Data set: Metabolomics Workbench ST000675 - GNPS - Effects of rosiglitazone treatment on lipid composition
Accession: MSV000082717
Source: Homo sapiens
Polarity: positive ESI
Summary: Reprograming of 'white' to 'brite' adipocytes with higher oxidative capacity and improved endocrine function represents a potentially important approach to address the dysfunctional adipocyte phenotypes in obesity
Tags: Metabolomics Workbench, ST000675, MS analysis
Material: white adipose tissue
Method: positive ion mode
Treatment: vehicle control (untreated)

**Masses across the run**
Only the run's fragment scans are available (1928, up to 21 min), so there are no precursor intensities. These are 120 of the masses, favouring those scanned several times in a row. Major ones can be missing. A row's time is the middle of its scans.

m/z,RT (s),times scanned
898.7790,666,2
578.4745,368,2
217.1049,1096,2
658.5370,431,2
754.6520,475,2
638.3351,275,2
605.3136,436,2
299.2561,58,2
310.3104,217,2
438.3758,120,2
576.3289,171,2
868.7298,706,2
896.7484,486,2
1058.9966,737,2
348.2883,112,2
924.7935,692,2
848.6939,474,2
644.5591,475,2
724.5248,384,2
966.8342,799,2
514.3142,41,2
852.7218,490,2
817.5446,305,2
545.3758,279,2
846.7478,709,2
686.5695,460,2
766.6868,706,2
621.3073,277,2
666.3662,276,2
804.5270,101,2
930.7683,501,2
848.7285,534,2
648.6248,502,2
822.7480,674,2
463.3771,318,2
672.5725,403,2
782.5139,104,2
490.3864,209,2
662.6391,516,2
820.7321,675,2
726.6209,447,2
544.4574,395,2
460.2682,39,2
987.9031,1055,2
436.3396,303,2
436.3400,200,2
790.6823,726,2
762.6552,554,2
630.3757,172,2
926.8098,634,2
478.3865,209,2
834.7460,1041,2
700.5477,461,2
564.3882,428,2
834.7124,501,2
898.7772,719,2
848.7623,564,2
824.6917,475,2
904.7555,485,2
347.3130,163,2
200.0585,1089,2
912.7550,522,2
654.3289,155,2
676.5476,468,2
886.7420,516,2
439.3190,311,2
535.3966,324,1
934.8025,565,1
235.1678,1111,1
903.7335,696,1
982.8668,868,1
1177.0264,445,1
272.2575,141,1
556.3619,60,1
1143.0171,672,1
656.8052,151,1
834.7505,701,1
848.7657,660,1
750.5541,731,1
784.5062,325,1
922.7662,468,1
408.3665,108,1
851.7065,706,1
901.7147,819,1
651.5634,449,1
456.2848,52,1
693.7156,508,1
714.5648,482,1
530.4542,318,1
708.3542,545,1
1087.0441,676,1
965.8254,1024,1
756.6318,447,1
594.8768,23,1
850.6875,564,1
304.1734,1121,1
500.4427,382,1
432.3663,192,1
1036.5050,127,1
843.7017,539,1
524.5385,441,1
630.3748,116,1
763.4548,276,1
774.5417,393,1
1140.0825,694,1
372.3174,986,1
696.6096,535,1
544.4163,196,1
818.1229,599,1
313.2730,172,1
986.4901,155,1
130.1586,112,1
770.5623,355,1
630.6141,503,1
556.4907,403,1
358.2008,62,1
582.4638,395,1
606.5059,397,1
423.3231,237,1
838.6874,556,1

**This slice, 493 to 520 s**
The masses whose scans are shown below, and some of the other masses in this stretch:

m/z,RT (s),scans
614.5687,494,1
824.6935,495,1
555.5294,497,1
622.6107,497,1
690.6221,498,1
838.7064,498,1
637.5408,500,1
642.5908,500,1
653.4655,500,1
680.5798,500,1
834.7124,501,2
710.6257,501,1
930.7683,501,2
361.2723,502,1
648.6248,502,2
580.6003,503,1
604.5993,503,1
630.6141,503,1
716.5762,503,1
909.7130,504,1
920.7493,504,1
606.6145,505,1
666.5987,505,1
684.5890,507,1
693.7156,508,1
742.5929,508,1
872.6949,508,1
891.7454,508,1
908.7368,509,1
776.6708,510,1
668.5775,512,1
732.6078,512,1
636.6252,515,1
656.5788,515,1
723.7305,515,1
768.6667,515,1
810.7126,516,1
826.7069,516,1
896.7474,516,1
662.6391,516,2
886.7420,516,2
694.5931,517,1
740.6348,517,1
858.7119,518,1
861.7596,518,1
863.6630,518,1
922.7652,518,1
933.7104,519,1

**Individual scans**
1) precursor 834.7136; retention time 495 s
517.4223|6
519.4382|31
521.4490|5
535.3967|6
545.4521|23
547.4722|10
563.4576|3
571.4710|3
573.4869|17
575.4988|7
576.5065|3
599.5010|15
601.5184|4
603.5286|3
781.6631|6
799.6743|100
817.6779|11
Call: Ion formula probably C51H96NO7+.

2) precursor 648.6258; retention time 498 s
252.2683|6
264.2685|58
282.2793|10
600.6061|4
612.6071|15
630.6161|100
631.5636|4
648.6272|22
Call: Fragments are those of a ceramide. Mass fits Cer 18:1;O2/24:1, C42H81NO3, as [M+H]+.
Peaks:
648.6272: C42H82NO3+ precursor
630.6161: C42H80NO2+ loss of H2O
612.6071: C42H78NO+ loss of 2 H2O
600.6061: C41H78NO+ loss of CH4O2
282.2793: C18H36NO+
264.2685: C18H34N+
252.2683: C17H34N+

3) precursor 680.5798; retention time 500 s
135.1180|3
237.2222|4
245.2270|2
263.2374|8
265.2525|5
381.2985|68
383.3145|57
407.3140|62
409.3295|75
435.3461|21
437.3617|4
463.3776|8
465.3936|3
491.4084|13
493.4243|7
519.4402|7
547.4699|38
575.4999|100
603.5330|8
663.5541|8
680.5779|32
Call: Lipid: TG 38:2 (C41H74O6, [M+NH4]+).
Peaks:
680.5779: C41H78NO6+ precursor
663.5541: C41H75O6+ loss of NH3
603.5330: C39H71O4+ loss of C2H7NO2
547.4699: C35H63O4+
519.4402: C33H59O4+
493.4243: C31H57O4+
491.4084: C31H55O4+
463.3776: C29H51O4+
437.3617: C27H49O4+
435.3461: C27H47O4+
409.3295: C25H45O4+
407.3140: C25H43O4+
383.3145: C23H43O4+
381.2985: C23H41O4+
265.2525: C18H33O+
263.2374: C18H31O+

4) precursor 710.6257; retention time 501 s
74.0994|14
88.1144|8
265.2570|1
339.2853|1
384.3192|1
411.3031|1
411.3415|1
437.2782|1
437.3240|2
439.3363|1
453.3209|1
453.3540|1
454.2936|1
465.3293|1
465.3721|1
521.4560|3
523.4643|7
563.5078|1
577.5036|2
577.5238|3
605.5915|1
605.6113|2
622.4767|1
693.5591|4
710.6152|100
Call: Ion formula probably C43H84NO6+.

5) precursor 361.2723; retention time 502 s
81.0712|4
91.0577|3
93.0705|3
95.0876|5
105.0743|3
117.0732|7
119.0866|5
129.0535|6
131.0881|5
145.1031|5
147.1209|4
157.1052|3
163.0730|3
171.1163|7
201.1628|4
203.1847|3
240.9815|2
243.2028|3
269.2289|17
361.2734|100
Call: Fragments with one fitting formula: 119.0866 C9H11+, 93.0705 C7H9+.

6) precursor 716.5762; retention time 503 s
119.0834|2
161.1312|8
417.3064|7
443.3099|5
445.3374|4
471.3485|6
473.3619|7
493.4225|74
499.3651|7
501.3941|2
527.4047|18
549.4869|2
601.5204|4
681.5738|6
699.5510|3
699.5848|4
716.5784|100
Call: Ion formula probably C44H78NO6+.
Peaks:
716.5784: C44H78NO6+ precursor
601.5204: C39H69O4+
499.3651: C31H49NO4+•
493.4225: C31H57O4+
473.3619: C30H49O4+
471.3485: C30H47O4+

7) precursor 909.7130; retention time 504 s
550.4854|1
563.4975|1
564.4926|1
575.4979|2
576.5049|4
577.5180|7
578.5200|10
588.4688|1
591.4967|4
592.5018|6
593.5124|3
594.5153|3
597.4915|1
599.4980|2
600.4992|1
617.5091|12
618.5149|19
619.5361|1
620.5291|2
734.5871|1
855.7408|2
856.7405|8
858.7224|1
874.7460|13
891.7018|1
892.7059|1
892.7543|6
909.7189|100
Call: Ion formula C55H98NaO8+; adduct and structure open. Another ion of the same compound would help confirm this.

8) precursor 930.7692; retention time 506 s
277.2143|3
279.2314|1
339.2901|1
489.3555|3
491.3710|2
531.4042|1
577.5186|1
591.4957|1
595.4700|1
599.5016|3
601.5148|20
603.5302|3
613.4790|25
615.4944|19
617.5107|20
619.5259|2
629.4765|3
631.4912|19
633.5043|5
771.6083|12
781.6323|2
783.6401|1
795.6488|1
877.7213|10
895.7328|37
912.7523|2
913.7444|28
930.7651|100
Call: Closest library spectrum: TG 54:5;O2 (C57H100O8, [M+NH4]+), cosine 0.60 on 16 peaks; too weak to name it.

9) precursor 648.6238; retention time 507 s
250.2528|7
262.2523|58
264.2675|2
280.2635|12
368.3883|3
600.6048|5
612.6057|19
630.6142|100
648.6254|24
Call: Ion formula C42H82NO3+; adduct and structure open.

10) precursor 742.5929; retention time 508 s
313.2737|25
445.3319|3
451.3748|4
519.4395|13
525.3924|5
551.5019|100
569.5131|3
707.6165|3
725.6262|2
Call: Candidate ion formulas, none certain: C46H80NO6+, score 0.56. If right, neutral C46H76O6, [M+NH4]+. Under C46H80NO6+: fragment formulas: 551.5019 C35H67O4+, 525.3924 C34H53O4+, 519.4395 C33H59O4+, 313.2737 C19H37O3+.

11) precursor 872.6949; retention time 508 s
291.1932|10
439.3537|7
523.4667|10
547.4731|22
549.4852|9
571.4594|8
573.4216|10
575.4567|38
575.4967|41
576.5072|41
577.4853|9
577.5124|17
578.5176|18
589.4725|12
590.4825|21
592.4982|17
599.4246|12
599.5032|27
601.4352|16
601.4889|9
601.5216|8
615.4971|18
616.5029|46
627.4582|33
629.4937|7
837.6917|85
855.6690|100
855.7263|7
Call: Ion formula probably C51H95NNaO8+. Another ion of the same compound would help confirm this. Confidence 0.80.
Peaks:
855.6690: C51H92NaO8+ loss of NH3
629.4937: C34H70NaO8+
627.4582: C37H64NaO6+
601.5216: C39H69O4+
601.4352: C34H60NNaO6+•
592.4982: C36H66NO5+
590.4825: C36H64NO5+
589.4725: C36H63NO5+•
578.5176: C36H68NO4+
577.4853: C36H65O5+
575.4567: C35H61NO5+•
571.4594: C33H63O7+
523.4667: C31H64NaO4+
439.3537: C28H48NaO2+
291.1932: C16H28NaO3+

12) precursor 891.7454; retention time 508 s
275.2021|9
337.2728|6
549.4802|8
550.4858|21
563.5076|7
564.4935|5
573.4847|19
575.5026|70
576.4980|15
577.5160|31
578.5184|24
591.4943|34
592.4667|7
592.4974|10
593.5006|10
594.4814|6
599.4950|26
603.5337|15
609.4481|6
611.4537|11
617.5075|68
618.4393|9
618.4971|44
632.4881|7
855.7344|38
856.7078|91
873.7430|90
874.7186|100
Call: Precursor loses H2O to 873.7430, 2 H2O to 855.7344.

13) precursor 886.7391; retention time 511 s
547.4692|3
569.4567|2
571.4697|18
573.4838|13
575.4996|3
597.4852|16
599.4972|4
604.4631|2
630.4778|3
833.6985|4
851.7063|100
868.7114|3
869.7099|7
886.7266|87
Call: Ion formula C55H100NO7+; adduct and structure open.

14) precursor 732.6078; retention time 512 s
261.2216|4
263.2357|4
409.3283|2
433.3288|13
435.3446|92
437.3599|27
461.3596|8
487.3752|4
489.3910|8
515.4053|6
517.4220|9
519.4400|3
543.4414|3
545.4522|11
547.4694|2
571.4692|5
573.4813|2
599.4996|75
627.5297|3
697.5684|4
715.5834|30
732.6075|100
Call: Lipid: TG 42:4 (C45H78O6, [M+NH4]+).
Peaks:
732.6075: C45H82NO6+ precursor
715.5834: C45H79O6+ loss of NH3
571.4692: C37H63O4+
489.3910: C31H53O4+
435.3446: C27H47O4+
433.3288: C27H45O4+
263.2357: C18H31O+
261.2216: C18H29O+

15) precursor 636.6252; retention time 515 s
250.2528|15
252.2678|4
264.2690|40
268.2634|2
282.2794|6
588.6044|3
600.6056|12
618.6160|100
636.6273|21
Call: Level 3: Cer 41:1;O2 | C41H81NO3 | [M+H]+. Sum composition; the individual chains are not resolved.
Peaks:
636.6273: C41H82NO3+ precursor
618.6160: C41H80NO2+ loss of H2O
600.6056: C41H78NO+ loss of 2 H2O
282.2794: C18H36NO+
264.2690: C18H34N+
250.2528: C17H32N+

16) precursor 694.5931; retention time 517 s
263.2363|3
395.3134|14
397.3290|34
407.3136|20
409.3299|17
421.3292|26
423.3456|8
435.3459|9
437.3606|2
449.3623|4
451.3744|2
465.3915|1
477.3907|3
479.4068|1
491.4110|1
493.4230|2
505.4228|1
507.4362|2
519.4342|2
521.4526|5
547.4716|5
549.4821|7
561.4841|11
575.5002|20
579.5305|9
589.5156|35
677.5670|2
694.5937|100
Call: Lipid: TG 39:2 (C42H76O6, [M+NH4]+).
Peaks:
694.5937: C42H80NO6+ precursor
589.5156: C38H69O4+
575.5002: C37H67O4+
547.4716: C35H63O4+
505.4228: C32H57O4+
493.4230: C31H57O4+
449.3623: C28H49O4+
437.3606: C27H49O4+
435.3459: C27H47O4+
423.3456: C26H47O4+
421.3292: C26H45O4+
409.3299: C25H45O4+
407.3136: C25H43O4+
397.3290: C24H45O4+
395.3134: C24H43O4+
263.2363: C18H31O+

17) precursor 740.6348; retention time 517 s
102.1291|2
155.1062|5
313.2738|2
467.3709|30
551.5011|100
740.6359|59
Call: Ion C44H86NO7+, likely [M+NH4]+ of C44H82O7; structure open. Confidence 0.97.
Candidates for C44H82O7 [M+NH4]+, with the chance of each:
CCCCCCCCCCCCCCCC(=O)OCC(COC(=O)CCCCCCCCCCCCCCC)OC(=O)CC(C)C(C)C(C)C=O (0.12)
other (0.88)
Peaks:
740.6359: C44H86NO7+ precursor
551.5011: C35H67O4+
467.3709: C28H51O5+
155.1062: C9H15O2+

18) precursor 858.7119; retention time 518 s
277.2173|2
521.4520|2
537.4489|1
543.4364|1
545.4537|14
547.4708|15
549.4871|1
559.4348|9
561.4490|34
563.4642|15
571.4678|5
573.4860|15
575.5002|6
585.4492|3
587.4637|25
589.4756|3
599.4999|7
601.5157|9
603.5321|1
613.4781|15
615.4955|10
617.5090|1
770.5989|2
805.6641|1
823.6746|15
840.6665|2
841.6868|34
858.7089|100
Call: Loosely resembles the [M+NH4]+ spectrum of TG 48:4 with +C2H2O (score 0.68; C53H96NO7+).

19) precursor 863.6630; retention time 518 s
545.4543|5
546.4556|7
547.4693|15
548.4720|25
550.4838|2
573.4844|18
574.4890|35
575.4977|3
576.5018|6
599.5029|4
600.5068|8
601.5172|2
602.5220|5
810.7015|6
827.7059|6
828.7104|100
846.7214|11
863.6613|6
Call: Ion formula probably C53H92NaO7+. Another ion of the same compound would help confirm this. Much of the strong signal is not assigned to this ion.

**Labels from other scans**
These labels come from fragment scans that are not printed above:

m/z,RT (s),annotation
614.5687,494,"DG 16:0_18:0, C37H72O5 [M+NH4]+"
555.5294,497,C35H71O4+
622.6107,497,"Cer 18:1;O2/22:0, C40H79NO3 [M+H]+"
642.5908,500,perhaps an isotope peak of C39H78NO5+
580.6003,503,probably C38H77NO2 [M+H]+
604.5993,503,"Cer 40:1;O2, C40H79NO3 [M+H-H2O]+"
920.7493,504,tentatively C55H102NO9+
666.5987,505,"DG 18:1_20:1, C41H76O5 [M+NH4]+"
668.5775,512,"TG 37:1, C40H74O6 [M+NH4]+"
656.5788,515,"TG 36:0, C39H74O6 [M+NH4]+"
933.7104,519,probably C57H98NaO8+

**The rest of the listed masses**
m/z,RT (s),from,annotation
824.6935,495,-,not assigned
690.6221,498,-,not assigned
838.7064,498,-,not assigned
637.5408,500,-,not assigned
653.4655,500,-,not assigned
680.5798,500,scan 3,"TG 38:2, C41H74O6 [M+NH4]+"
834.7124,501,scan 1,tentatively C51H96NO7+
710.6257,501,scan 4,tentatively C43H84NO6+
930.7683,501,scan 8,not assigned
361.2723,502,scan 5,not assigned
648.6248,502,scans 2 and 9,"Cer 18:1;O2/24:1, C42H81NO3 [M+H]+"
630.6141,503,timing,probably [M+H-H2O]+ of the molecule that gives 648.6248 (Cer 18:1;O2/24:1)
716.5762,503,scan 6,tentatively C44H78NO6+
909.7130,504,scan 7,probably C55H98NaO8+
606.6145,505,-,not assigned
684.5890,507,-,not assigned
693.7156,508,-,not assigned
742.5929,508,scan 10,not assigned
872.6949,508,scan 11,tentatively C51H95NNaO8+
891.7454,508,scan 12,not assigned
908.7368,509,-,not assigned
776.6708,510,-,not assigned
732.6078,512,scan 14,"TG 42:4, C45H78O6 [M+NH4]+"
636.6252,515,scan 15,"Cer 41:1;O2, C41H81NO3 [M+H]+"
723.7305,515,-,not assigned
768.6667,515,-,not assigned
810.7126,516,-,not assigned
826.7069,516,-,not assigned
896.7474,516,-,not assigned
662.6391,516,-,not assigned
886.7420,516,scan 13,probably C55H100NO7+
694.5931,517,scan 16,"TG 39:2, C42H76O6 [M+NH4]+"
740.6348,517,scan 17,probably C44H82O7 [M+NH4]+
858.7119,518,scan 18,not assigned
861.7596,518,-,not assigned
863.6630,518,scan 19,tentatively C53H92NaO7+ (the spectrum may be mixed)
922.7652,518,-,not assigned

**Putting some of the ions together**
- At 502 s, 2 masses probably come from one molecule, Cer 18:1;O2/24:1 (C42H81NO3): 648.6248 [M+H]+ and 630.6141 [M+H-H2O]+.